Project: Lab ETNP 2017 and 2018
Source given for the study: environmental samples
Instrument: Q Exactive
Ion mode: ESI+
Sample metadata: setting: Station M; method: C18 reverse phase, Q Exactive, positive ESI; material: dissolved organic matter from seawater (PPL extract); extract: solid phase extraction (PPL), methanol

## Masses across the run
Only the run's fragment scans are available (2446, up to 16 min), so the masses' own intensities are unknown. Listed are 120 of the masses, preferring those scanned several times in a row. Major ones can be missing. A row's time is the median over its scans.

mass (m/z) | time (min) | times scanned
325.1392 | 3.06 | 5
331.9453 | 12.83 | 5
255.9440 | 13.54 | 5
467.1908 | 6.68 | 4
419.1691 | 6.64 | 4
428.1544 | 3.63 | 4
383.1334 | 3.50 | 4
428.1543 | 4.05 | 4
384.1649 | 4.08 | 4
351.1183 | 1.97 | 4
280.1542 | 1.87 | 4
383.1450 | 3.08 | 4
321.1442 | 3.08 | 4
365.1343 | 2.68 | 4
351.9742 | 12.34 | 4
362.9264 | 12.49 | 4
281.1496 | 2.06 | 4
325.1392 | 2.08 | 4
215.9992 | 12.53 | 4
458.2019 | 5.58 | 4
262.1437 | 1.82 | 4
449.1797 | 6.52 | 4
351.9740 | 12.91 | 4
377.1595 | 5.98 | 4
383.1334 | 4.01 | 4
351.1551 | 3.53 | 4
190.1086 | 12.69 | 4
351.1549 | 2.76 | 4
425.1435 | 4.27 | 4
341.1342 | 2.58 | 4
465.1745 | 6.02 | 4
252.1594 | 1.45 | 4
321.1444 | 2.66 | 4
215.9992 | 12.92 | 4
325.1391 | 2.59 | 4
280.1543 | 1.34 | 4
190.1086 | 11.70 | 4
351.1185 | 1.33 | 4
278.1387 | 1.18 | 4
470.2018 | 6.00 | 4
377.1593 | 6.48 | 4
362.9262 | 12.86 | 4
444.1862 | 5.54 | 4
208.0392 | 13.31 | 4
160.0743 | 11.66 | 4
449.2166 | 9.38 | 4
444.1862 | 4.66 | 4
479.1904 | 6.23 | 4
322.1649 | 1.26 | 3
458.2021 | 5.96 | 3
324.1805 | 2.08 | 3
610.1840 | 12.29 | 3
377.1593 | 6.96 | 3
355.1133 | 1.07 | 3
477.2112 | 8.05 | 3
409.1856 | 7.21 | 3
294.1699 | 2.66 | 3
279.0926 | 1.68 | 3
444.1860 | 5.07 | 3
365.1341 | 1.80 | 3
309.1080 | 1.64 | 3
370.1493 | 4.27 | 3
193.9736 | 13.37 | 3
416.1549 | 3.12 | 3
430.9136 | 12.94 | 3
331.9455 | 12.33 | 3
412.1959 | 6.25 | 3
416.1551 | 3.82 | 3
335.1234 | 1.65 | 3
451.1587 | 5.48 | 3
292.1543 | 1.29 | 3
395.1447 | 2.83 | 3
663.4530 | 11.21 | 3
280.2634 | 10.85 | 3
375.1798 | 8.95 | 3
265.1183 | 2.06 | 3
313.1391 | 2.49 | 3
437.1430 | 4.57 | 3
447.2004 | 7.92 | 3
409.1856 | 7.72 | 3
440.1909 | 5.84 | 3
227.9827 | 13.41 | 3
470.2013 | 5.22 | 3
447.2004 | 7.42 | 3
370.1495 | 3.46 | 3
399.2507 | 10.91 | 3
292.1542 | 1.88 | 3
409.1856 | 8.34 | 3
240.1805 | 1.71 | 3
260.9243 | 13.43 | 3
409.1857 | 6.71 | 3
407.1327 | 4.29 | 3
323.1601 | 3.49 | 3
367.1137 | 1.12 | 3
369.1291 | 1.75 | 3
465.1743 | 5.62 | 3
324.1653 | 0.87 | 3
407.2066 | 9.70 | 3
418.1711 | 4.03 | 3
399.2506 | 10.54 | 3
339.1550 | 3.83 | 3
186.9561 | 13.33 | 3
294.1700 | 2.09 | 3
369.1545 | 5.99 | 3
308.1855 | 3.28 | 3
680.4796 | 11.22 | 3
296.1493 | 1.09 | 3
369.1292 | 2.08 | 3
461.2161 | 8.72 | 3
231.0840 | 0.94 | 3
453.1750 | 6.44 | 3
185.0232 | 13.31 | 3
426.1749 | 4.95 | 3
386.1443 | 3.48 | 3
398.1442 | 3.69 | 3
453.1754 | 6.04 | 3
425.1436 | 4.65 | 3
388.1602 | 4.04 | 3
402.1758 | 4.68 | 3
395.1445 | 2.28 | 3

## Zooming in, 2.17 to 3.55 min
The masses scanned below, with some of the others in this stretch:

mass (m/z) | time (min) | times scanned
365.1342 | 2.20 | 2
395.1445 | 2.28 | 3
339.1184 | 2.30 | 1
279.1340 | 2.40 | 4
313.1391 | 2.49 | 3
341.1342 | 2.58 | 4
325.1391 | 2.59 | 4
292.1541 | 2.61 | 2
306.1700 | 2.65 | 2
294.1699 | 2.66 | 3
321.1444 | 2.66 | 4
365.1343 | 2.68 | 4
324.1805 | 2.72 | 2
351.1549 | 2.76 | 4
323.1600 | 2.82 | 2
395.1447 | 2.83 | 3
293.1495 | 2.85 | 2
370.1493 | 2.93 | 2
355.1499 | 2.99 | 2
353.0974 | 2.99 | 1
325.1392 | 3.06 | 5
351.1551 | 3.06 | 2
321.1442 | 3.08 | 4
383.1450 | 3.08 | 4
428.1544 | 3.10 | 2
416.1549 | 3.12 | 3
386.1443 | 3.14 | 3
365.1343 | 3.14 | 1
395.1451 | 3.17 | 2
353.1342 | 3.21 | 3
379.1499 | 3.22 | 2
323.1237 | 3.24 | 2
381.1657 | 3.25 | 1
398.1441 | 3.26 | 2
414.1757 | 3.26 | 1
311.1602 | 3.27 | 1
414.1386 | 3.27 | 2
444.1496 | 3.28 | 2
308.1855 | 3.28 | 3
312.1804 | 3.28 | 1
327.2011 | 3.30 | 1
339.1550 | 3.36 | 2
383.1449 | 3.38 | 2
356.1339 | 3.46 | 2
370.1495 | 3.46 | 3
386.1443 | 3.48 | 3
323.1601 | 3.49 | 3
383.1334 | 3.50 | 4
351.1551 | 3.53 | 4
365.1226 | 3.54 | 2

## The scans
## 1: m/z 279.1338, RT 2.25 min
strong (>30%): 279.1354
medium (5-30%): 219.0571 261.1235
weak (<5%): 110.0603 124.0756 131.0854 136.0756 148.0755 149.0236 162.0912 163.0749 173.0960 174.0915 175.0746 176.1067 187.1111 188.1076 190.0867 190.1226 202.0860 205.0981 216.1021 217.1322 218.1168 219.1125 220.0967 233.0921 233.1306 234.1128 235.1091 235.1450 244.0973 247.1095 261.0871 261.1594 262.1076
The ion is C14H19N2O4+. A better scan would help confirm this.

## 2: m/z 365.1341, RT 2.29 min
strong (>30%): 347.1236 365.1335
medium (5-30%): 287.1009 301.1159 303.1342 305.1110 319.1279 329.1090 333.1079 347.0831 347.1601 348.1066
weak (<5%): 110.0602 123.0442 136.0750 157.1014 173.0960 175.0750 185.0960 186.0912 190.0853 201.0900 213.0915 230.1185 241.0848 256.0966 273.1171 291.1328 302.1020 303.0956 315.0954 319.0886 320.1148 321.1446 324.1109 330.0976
Tentative composition C17H21N2O7+. (p = 0.65).
Peak assignments: 110.0602 C6H8NO+ | 123.0442 C7H7O2+ | 136.0750 C8H10NO+ | 157.1014 C12H13+ | 173.0960 C12H13O+ | 175.0750 C11H11O2+ | 185.0960 C13H13O+ | 186.0912 C12H12NO+ | 213.0915 C14H13O2+ | 230.1185 C14H16NO2+ | 256.0966 C15H14NO3+ | 287.1009 C12H17NO7+• | 301.1159 C13H19NO7+• | 302.1020 C16H16NO5+ loss of CH5NO2 | 303.1342 C16H19N2O4+ loss of CH2O3 | 321.1446 C16H21N2O5+ loss of CO2 | 330.0976 C17H16NO6+ loss of H2O + NH3 | 333.1079 C16H17N2O6+ loss of CH4O | 347.1236 C17H19N2O6+ loss of H2O | 365.1335 precursor

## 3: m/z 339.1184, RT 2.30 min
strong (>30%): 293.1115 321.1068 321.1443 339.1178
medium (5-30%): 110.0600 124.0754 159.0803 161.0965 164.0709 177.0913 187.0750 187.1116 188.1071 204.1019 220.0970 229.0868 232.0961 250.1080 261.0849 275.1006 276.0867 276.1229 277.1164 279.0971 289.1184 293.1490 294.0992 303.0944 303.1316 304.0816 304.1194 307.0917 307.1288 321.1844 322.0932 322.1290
The ion is C15H19N2O7+. A better scan would help confirm this.

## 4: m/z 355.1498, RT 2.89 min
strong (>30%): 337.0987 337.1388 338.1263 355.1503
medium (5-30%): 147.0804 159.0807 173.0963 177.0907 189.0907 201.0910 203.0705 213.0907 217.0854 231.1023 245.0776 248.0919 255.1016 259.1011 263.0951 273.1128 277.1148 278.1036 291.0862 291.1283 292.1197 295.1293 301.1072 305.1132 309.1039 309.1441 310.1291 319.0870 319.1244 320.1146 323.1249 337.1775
The ion is C16H23N2O7+. Another ion of the same compound would help confirm this. (p = 0.97).
Peak assignments: 147.0804 C10H11O+ | 159.0807 C11H11O+ | 173.0963 C12H13O+ | 177.0907 C11H13O2+ | 189.0907 C12H13O2+ | 201.0910 C13H13O2+ | 203.0705 C12H11O3+ | 213.0907 C14H13O2+ | 217.0854 C13H13O3+ | 231.1023 C14H15O3+ | 245.0776 C9H13N2O6+ | 248.0919 C13H14NO4+ | 291.0862 C15H15O6+ | 295.1293 C14H19N2O5+ loss of C2H4O2 | 305.1132 C15H17N2O5+ | 309.1441 C15H21N2O5+ loss of CH2O2 | 310.1291 C15H20NO6+ loss of CH3NO | 337.1388 C16H21N2O6+ loss of H2O | 355.1503 precursor

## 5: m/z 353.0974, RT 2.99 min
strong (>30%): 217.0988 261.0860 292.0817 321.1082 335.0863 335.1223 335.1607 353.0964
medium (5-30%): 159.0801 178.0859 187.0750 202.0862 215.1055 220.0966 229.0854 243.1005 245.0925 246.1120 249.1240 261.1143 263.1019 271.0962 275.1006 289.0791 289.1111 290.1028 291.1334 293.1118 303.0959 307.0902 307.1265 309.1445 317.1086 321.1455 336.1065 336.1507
Precursor loses H2O to 335.0863. Fragments with one fitting formula: 159.0801 C11H11O+. Formula: undetermined. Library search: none.

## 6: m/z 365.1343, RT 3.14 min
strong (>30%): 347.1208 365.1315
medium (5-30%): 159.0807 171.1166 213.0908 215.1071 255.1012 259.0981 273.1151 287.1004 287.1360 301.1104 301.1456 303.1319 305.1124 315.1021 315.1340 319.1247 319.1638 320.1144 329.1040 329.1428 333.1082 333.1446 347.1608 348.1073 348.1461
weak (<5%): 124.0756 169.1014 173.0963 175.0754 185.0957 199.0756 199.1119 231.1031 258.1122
Precursor loses NH3 to 348.1073, CH4O to 333.1082, C2H4O2 to 305.1124. Fragments with one fitting formula: 171.1166 C13H15+, 169.1014 C13H13+, 124.0756 C7H10NO+. Formula: undetermined. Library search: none.

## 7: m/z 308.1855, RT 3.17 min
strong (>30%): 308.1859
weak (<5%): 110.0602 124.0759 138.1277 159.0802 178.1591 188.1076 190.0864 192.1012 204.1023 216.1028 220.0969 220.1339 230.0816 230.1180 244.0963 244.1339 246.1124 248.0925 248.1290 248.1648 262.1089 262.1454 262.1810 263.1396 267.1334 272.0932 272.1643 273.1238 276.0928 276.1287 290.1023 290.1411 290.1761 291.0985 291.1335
Tentative composition C17H26NO4+. A better scan would help confirm this.

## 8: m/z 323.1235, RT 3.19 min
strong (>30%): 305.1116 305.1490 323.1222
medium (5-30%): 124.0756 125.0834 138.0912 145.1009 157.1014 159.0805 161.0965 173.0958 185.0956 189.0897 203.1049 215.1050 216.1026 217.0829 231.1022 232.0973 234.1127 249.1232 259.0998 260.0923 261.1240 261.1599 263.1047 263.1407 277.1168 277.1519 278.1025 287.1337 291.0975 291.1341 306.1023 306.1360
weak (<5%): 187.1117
Tentative composition C15H19N2O6+.

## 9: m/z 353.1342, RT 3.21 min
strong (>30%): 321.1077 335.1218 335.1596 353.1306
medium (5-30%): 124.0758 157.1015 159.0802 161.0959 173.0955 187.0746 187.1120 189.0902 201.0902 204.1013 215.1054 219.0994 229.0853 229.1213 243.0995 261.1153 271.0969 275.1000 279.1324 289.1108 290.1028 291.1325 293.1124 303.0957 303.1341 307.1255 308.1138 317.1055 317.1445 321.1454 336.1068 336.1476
Tentative composition C16H21N2O7+. A better scan would help confirm this.

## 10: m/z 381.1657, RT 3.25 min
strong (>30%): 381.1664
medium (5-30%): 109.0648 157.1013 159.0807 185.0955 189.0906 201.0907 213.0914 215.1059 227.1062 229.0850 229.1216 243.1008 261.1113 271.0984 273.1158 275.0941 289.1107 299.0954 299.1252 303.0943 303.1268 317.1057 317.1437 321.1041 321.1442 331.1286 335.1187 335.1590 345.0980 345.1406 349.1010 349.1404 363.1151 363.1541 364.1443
Precursor loses CH4O to 349.1404, C2H4O2 to 321.1442. Fragments with one fitting formula: 157.1013 C12H13+, 109.0648 C7H9O+. Formula: undetermined. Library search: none.

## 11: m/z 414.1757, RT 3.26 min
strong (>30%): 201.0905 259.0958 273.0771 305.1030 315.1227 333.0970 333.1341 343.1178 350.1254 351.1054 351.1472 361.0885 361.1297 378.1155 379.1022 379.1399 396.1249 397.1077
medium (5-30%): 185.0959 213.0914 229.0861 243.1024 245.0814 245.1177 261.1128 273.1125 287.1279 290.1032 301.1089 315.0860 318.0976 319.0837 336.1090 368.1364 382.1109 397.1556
The ion is C19H28NO9+. A better scan would help confirm this.

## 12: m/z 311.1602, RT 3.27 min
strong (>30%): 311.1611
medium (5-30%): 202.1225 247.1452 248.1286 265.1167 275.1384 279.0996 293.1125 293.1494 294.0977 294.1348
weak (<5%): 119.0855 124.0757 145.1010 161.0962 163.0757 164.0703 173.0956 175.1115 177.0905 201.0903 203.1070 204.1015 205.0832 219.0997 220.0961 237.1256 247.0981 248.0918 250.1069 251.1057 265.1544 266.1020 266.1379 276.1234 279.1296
Tentative composition C15H23N2O5+. A better scan would help confirm this. (p = 0.80).
Possible structures for C15H22N2O5 [M+H]+ (probability): CC12C(=O)N(C(CCCN)C(=O)O)C(=O)C1(C)C1CCC2O1, p=0.10 | none of these, p=0.90
Peak assignments: 119.0855 C9H11+ | 124.0757 C7H10NO+ | 145.1010 C11H13+ | 161.0962 C11H13O+ | 163.0757 C10H11O2+ | 164.0703 C9H10NO2+ | 173.0956 C12H13O+ | 175.1115 C12H15O+ | 177.0905 C11H13O2+ | 201.0903 C13H13O2+ | 202.1225 C13H16NO+ | 203.1070 C13H15O2+ | 204.1015 C12H14NO2+ | 220.0961 C12H14NO3+ loss of C3H9NO2 | 248.0918 C13H14NO4+ | 248.1286 C14H18NO3+ loss of CH5NO2 | 250.1069 C13H16NO4+ loss of C2H7NO | 265.1544 C14H21N2O3+ loss of CH2O2 | 266.1020 C13H16NO5+ loss of C2H7N | 266.1379 C14H20NO4+ loss of CH3NO | 275.1384 C15H19N2O3+ loss of 2 H2O | 276.1234 C15H18NO4+ loss of H2O + NH3 | 293.1494 C15H21N2O4+ loss of H2O | 311.1611 precursor

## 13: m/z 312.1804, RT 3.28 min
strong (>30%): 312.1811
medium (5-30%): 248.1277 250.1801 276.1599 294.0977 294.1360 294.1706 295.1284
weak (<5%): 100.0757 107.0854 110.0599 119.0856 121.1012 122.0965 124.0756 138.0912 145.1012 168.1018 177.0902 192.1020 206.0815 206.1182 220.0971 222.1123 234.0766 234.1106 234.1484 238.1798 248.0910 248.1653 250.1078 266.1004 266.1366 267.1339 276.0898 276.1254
Tentative composition C16H26NO5+. (p = 0.86).
Peak assignments: 100.0757 C5H10NO+ | 107.0854 C8H11+ | 110.0599 C6H8NO+ | 119.0856 C9H11+ | 121.1012 C9H13+ | 122.0965 C8H12N+ | 124.0756 C7H10NO+ | 138.0912 C8H12NO+ | 145.1012 C11H13+ | 168.1018 C9H14NO2+ | 177.0902 C11H13O2+ | 192.1020 C11H14NO2+ | 206.1182 C12H16NO2+ | 222.1123 C12H16NO3+ loss of C4H10O2 | 234.1484 C14H20NO2+ loss of C2H6O3 | 238.1798 C14H24NO2+ loss of C2H2O3 | 248.1277 C14H18NO3+ | 248.1653 C15H22NO2+ loss of CH2O2 + H2O | 250.1078 C13H16NO4+ | 250.1801 C15H24NO2+ loss of CH2O3 | 276.1599 C16H22NO3+ loss of 2 H2O | 294.1706 C16H24NO4+ loss of H2O | 312.1811 precursor

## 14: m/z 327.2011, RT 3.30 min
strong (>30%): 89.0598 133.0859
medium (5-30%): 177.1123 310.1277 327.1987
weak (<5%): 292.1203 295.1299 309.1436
Likely heptaethylene glycol, OCCOCCOCCOCCOCCOCCOCCO or a close isomer (C14H30O8, [M+H]+). (p = 0.70).
Possible structures for C14H30O8 [M+H]+ (probability): heptaethylene glycol, OCCOCCOCCOCCOCCOCCOCCO, p=0.14 | none of these, p=0.86
Peak assignments: 89.0598 C4H9O2+ | 133.0859 C6H13O3+ | 177.1123 C8H17O4+ | 327.1987 precursor

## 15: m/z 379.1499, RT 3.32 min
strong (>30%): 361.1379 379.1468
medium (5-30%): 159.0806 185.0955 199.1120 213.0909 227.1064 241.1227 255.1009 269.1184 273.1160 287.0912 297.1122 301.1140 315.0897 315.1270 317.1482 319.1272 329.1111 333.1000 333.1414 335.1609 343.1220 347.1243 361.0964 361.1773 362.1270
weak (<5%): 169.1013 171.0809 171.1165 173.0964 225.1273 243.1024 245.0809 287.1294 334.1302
Precursor loses CH4O to 347.1243, CO2 to 335.1609. Fragments with one fitting formula: 171.1165 C13H15+, 169.1013 C13H13+. Formula: undetermined. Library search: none.

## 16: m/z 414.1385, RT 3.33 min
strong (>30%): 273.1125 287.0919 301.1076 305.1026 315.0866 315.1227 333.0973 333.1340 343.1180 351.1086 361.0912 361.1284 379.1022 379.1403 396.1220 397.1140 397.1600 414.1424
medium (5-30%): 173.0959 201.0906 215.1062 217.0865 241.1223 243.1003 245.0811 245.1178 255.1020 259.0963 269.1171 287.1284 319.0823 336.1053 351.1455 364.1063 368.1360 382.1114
Likely formula C18H20O10 ([M+NH4]+, ion C18H24NO10+). (p = 0.88).
Peak assignments: 173.0959 C12H13O+ | 201.0906 C13H13O2+ | 215.1062 C14H15O2+ | 217.0865 C13H13O3+ | 241.1223 C16H17O2+ | 245.0811 C14H13O4+ | 245.1178 C15H17O3+ | 255.1020 C16H15O3+ | 259.0963 C15H15O4+ | 269.1171 C17H17O3+ | 273.1125 C16H17O4+ | 287.0919 C16H15O5+ | 287.1284 C17H19O4+ | 301.1076 C17H17O5+ | 305.1026 C16H17O6+ | 315.0866 C17H15O6+ | 319.0823 C16H15O7+ | 333.0973 C17H17O7+ | 336.1053 C13H20O10+• | 361.0912 C18H17O8+ loss of 2 H2O + NH3 | 379.1022 C18H19O9+ loss of H2O + NH3 | 397.1140 C18H21O10+ loss of NH3 | 414.1424 precursor

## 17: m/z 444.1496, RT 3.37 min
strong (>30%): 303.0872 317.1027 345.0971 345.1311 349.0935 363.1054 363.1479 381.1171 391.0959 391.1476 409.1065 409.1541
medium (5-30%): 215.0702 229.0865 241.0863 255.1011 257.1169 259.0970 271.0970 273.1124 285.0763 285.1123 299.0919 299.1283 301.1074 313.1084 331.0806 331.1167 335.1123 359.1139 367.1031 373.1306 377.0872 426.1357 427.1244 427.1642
The ion is C19H26NO11+. (p = 1.00).
Peak assignments: 215.0702 C13H11O3+ | 229.0865 C14H13O3+ | 241.0863 C15H13O3+ | 255.1011 C16H15O3+ | 257.1169 C16H17O3+ | 259.0970 C15H15O4+ | 271.0970 C16H15O4+ | 273.1124 C16H17O4+ | 285.0763 C16H13O5+ | 285.1123 C17H17O4+ | 299.0919 C17H15O5+ | 299.1283 C18H19O4+ | 301.1074 C17H17O5+ | 303.0872 C16H15O6+ | 317.1027 C17H17O6+ | 331.0806 C17H15O7+ | 331.1167 C18H19O6+ | 335.1123 C17H19O7+ | 345.0971 C18H17O7+ | 367.1031 C17H19O9+ loss of C2H7NO2 | 377.0872 C18H17O9+ | 381.1171 C18H21O9+ loss of CH5NO2 | 391.1476 C16H25NO10+• | 427.1244 C19H23O11+ loss of NH3

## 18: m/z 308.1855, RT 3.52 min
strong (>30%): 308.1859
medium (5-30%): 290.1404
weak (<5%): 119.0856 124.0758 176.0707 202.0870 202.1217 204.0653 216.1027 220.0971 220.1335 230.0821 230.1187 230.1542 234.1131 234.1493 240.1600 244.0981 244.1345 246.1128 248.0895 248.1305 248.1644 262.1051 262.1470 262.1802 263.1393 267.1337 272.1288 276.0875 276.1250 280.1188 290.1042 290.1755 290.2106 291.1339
Likely formula C17H25NO4 ([M+H]+, ion C17H26NO4+).

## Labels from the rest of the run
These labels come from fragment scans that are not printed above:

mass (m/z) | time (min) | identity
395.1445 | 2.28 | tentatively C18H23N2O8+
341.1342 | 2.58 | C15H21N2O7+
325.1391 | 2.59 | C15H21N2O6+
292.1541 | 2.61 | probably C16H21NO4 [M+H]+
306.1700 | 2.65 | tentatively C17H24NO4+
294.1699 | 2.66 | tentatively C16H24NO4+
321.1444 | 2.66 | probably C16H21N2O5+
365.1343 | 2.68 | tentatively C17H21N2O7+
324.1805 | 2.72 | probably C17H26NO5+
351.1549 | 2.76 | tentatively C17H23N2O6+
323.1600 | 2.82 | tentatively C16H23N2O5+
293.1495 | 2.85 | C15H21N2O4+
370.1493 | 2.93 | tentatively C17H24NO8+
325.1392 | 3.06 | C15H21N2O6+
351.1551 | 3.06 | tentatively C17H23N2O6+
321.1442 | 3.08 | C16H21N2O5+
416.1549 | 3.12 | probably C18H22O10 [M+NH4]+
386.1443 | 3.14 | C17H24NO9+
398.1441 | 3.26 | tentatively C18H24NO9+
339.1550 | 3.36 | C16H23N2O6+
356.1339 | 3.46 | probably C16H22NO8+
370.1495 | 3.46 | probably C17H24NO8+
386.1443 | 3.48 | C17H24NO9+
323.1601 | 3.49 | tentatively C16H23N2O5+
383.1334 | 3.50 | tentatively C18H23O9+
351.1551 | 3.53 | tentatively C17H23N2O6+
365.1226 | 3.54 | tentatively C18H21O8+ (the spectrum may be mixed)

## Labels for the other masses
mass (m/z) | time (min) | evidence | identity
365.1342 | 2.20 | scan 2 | tentatively C17H21N2O7+
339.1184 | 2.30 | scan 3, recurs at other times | probably C15H19N2O7+ (perhaps background, or a peak's tail)
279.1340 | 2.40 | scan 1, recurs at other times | probably C14H19N2O4+ (perhaps background, or a peak's tail)
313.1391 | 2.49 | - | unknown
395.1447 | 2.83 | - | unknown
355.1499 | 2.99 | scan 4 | probably C16H23N2O7+
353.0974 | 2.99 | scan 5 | unknown
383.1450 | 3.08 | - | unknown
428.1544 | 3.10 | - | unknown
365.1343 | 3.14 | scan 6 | unknown
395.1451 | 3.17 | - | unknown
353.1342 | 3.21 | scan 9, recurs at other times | tentatively C16H21N2O7+ (perhaps background, or a peak's tail)
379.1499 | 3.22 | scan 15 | unknown
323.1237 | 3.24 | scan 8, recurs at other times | tentatively C15H19N2O6+ (perhaps background, or a peak's tail)
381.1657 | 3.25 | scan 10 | unknown
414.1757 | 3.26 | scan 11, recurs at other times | probably C19H28NO9+ (perhaps background, or a peak's tail)
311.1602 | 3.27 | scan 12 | tentatively C15H23N2O5+
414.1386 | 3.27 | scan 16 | probably C18H20O10 [M+NH4]+
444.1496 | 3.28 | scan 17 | C19H26NO11+
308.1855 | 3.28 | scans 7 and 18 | probably C17H25NO4 [M+H]+
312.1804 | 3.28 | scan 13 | tentatively C16H26NO5+
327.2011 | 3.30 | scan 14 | likely heptaethylene glycol or an isomer, C14H30O8 [M+H]+, usually a lab contaminant
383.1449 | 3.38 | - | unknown